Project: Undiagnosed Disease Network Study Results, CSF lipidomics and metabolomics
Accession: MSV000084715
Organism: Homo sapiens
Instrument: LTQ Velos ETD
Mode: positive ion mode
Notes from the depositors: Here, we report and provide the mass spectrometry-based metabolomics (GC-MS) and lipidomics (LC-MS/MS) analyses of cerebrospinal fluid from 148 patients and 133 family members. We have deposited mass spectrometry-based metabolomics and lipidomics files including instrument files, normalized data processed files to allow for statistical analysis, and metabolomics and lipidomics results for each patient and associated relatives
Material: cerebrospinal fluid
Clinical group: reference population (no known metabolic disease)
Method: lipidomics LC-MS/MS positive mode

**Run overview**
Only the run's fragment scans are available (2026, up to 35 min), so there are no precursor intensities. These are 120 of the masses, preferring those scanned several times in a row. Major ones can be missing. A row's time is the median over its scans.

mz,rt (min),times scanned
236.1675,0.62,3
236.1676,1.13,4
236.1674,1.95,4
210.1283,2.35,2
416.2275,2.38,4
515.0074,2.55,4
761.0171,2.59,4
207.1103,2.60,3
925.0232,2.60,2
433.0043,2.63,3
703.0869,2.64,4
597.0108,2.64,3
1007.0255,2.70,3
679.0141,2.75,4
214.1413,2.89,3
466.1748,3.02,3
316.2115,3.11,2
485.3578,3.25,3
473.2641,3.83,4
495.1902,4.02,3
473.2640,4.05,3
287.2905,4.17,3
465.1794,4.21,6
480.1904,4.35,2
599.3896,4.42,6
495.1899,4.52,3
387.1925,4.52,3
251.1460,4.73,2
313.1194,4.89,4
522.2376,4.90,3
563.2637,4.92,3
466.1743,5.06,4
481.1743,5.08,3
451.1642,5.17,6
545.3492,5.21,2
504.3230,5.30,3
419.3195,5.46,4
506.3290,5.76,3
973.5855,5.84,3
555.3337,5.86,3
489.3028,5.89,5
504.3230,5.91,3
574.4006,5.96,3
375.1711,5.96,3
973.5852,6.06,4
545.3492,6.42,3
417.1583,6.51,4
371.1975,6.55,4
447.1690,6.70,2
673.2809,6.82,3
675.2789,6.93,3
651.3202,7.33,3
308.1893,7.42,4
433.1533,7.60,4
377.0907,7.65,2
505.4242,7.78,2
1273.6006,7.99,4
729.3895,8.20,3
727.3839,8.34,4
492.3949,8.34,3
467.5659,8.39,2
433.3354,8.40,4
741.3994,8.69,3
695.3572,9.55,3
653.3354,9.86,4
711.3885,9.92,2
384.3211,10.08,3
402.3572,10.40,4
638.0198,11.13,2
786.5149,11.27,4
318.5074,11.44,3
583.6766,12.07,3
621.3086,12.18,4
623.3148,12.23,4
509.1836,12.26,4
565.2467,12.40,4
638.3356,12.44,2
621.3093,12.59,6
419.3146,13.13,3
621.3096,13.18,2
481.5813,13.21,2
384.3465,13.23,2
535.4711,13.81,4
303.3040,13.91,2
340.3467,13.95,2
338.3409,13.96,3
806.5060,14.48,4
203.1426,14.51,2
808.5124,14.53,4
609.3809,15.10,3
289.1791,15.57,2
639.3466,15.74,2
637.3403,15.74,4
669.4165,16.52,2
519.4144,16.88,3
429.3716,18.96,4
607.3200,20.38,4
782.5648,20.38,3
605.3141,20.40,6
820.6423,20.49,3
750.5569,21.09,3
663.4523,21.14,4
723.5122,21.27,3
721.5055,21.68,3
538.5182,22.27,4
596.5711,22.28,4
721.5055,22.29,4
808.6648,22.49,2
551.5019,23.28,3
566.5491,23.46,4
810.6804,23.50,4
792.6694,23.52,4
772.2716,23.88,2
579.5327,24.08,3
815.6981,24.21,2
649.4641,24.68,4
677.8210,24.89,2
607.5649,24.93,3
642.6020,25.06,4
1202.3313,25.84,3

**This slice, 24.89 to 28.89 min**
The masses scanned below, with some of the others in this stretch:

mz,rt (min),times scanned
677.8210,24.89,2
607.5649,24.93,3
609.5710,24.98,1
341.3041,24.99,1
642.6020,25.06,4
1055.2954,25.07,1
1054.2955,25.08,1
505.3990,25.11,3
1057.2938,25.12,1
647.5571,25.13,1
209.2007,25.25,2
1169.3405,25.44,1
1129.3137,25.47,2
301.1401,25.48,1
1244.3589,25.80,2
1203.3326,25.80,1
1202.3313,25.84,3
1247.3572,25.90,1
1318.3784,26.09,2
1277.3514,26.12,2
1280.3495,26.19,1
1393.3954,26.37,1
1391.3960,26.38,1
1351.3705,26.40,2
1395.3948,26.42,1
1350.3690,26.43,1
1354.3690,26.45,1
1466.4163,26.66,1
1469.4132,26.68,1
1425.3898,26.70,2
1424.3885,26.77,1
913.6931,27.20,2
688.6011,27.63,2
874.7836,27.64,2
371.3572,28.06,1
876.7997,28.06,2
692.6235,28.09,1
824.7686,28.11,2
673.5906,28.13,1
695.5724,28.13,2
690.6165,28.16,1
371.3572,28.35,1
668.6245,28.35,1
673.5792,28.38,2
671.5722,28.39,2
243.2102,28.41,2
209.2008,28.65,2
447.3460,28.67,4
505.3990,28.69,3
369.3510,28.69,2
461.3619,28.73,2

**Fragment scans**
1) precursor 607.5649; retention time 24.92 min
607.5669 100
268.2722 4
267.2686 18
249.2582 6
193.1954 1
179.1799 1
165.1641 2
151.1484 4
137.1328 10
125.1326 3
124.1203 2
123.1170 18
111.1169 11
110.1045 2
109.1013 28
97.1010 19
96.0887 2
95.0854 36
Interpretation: The ion is C39H75O4+. Estimated probability 1.00. Class: Glycerolipids.
Peaks:
- 607.5669: C39H75O4+ (precursor)
- 267.2686: C18H35O+
- 249.2582: C18H33+
- 193.1954: C14H25+
- 179.1799: C13H23+
- 165.1641: C12H21+
- 151.1484: C11H19+
- 137.1328: C10H17+
- 125.1326: C9H17+
- 123.1170: C9H15+
- 111.1169: C8H15+
- 109.1013: C8H13+
- 97.1010: C7H13+
- 95.0854: C7H11+

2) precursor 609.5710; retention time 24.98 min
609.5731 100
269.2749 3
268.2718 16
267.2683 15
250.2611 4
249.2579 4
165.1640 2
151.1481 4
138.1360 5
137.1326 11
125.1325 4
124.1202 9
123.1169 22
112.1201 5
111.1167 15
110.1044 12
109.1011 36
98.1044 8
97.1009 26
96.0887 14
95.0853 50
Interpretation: Small ions: 125.1325 C9H17+, 111.1167 C8H15+, 97.1009 C7H13+. No confident formula. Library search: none.

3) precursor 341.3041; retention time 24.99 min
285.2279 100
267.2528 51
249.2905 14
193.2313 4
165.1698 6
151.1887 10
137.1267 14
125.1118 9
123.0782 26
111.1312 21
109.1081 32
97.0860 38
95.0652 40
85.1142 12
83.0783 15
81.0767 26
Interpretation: Best ion formula, uncertain: C21H41O3+. A better scan would help confirm this. Some main peaks are unassigned, so the spectrum may be mixed.

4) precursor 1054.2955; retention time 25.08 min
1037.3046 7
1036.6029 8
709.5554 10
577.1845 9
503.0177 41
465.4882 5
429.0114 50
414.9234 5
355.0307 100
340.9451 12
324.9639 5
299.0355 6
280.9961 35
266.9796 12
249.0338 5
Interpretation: Likely siloxane background ion. A better scan would help confirm this. Estimated probability 0.93.

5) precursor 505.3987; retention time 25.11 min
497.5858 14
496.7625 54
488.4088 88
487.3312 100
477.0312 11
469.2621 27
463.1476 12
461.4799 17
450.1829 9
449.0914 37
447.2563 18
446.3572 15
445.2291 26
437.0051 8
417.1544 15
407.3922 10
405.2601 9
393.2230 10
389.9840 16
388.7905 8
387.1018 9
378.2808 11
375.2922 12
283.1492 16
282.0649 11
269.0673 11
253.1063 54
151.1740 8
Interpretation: Best ion formula, uncertain: C30H53N2O4+. A better scan would help confirm this. Some main peaks are unassigned, so the spectrum may be mixed.

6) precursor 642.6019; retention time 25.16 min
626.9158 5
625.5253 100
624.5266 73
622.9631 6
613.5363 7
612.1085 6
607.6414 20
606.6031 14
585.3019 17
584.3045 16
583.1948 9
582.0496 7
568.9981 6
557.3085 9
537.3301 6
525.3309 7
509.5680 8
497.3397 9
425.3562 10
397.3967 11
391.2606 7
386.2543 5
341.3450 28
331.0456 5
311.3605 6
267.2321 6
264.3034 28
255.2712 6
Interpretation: Best ion formula, uncertain: C39H80NO5+.

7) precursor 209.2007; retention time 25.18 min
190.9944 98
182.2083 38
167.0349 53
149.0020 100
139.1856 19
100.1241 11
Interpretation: The ion is C13H25N2+. A better scan would help confirm this. Some main peaks are unassigned, so the spectrum may be mixed.

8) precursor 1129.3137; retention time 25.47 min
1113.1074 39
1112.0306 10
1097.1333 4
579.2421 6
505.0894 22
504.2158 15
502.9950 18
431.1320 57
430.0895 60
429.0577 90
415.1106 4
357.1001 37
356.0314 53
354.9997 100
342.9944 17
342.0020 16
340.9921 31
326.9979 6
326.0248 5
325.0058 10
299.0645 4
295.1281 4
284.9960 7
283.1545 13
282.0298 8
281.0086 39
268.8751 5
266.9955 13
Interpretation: Likely siloxane background ion. A better scan would help confirm this. Estimated probability 0.93.

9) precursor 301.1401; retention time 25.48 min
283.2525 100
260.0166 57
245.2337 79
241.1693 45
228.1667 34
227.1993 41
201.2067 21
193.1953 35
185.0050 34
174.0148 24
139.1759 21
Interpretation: The ion is C16H22NaO4+. This ion alone may not settle the call.

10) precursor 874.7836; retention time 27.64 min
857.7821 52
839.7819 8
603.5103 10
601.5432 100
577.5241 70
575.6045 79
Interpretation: Best ion formula, uncertain: C55H104NO6+. Estimated probability 0.89.
Peaks:
- 601.5432: C36H73O6+
- 577.5241: C37H69O4+

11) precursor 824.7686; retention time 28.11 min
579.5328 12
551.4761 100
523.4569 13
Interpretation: Best ion formula, uncertain: C51H102NO6+. Some main peaks are unassigned, so the spectrum may be mixed.

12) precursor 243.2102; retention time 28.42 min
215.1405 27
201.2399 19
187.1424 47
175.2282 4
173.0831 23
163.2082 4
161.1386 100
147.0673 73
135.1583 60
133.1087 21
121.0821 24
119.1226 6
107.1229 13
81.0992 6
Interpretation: The ion is C18H27+. A better scan would help confirm this. Some main peaks are unassigned, so the spectrum may be mixed.

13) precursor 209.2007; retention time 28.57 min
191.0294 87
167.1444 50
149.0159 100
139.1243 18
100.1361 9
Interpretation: The ion is C13H25N2+. A better scan would help confirm this. Some main peaks are unassigned, so the spectrum may be mixed.

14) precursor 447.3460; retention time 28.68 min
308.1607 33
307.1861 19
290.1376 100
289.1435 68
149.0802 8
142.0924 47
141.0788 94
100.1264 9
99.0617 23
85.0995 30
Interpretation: Best ion formula, uncertain: C28H47O4+. A better scan would help confirm this. Some main peaks are unassigned, so the spectrum may be mixed.

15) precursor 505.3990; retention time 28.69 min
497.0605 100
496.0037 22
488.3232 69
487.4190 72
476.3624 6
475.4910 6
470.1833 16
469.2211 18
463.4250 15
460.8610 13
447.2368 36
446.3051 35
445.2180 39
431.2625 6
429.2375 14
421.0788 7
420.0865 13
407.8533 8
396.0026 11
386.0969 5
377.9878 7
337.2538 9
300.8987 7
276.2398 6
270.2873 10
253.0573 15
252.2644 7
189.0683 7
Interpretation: Best ion formula, uncertain: C30H53N2O4+. A better scan would help confirm this. Some main peaks are unassigned, so the spectrum may be mixed.

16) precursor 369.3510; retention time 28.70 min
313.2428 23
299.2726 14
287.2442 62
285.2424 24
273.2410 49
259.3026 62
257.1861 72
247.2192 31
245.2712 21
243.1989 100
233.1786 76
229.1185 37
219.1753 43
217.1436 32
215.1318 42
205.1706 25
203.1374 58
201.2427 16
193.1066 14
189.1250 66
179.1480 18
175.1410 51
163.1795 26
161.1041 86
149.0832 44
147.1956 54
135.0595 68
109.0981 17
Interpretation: Best ion formula, uncertain: C27H45+. A better scan would help confirm this. Some main peaks are unassigned, so the spectrum may be mixed.

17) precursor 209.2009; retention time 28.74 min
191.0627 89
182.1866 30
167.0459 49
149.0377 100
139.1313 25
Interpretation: The ion is C13H25N2+. A better scan would help confirm this. Some main peaks are unassigned, so the spectrum may be mixed.

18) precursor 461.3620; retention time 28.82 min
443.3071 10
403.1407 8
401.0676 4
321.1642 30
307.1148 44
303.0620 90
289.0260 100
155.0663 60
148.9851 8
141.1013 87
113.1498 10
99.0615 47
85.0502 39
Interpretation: Best ion formula, uncertain: C29H49O4+. This ion alone may not settle the call. Some main peaks are unassigned, so the spectrum may be mixed.

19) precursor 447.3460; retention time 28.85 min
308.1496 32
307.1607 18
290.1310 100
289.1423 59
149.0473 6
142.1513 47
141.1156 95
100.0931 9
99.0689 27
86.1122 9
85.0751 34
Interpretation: Best ion formula, uncertain: C28H47O4+. A better scan would help confirm this. Some main peaks are unassigned, so the spectrum may be mixed.

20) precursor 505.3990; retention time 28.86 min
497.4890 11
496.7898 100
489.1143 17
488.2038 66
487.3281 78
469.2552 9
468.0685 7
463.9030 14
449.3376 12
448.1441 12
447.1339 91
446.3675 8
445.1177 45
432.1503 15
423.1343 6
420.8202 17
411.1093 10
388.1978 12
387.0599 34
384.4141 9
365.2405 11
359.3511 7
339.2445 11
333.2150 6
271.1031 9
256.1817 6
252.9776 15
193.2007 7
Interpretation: Best ion formula, uncertain: C30H53N2O4+. A better scan would help confirm this. Some main peaks are unassigned, so the spectrum may be mixed.

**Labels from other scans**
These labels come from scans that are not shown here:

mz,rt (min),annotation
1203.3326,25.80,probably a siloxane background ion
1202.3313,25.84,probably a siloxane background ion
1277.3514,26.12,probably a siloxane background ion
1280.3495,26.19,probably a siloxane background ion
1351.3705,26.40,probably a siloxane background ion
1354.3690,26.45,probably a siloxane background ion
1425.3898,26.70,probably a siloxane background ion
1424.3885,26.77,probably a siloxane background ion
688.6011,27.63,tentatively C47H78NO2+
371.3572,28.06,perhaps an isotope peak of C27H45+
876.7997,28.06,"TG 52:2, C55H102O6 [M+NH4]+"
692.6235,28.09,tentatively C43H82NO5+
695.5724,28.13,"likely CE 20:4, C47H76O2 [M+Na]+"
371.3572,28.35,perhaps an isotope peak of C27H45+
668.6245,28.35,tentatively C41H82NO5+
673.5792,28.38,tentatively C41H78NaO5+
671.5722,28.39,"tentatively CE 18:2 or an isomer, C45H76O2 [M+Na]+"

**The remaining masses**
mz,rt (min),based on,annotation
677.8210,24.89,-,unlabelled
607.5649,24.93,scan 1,C39H75O4+
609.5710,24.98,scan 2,unlabelled
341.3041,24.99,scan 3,tentatively C21H41O3+ (the spectrum may be mixed)
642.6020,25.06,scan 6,tentatively C39H80NO5+
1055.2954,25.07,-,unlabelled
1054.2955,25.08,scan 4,probably a siloxane background ion
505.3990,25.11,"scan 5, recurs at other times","tentatively C30H53N2O4+ (the spectrum may be mixed) (perhaps background, or a peak's tail)"
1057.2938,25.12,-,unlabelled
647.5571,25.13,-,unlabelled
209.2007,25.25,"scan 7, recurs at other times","probably C13H25N2+ (the spectrum may be mixed) (perhaps background, or a peak's tail)"
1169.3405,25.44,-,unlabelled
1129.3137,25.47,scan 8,probably a siloxane background ion
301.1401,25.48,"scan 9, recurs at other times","probably C16H22NaO4+ (perhaps background, or a peak's tail)"
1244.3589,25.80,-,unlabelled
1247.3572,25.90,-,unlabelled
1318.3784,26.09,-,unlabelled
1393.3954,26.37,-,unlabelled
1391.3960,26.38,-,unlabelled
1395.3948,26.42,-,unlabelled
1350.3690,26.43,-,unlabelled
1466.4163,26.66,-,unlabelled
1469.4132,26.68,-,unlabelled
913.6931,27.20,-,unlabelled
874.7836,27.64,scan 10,tentatively C55H104NO6+
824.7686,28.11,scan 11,tentatively C51H102NO6+ (the spectrum may be mixed)
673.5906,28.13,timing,probably [M+H]+ of the molecule that gives 695.5724 (likely CE 20:4)
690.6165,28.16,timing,probably [M+NH4]+ of the molecule that gives 695.5724 (likely CE 20:4)
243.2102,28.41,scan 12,probably C18H27+ (the spectrum may be mixed)
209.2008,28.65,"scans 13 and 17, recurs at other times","probably C13H25N2+ (the spectrum may be mixed) (perhaps background, or a peak's tail)"
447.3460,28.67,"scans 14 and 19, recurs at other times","tentatively C28H47O4+ (the spectrum may be mixed) (perhaps background, or a peak's tail)"
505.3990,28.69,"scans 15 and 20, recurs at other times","tentatively C30H53N2O4+ (the spectrum may be mixed) (perhaps background, or a peak's tail)"
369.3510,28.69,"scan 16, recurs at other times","tentatively C27H45+ (the spectrum may be mixed) (perhaps background, or a peak's tail)"
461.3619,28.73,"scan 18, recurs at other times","tentatively C29H49O4+ (the spectrum may be mixed) (perhaps background, or a peak's tail)"

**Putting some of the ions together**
- At 28.13 min, 3 masses probably come from one molecule, likely CE 20:4 (C47H76O2): 695.5724 [M+Na]+, 673.5906 [M+H]+ and 690.6165 [M+NH4]+.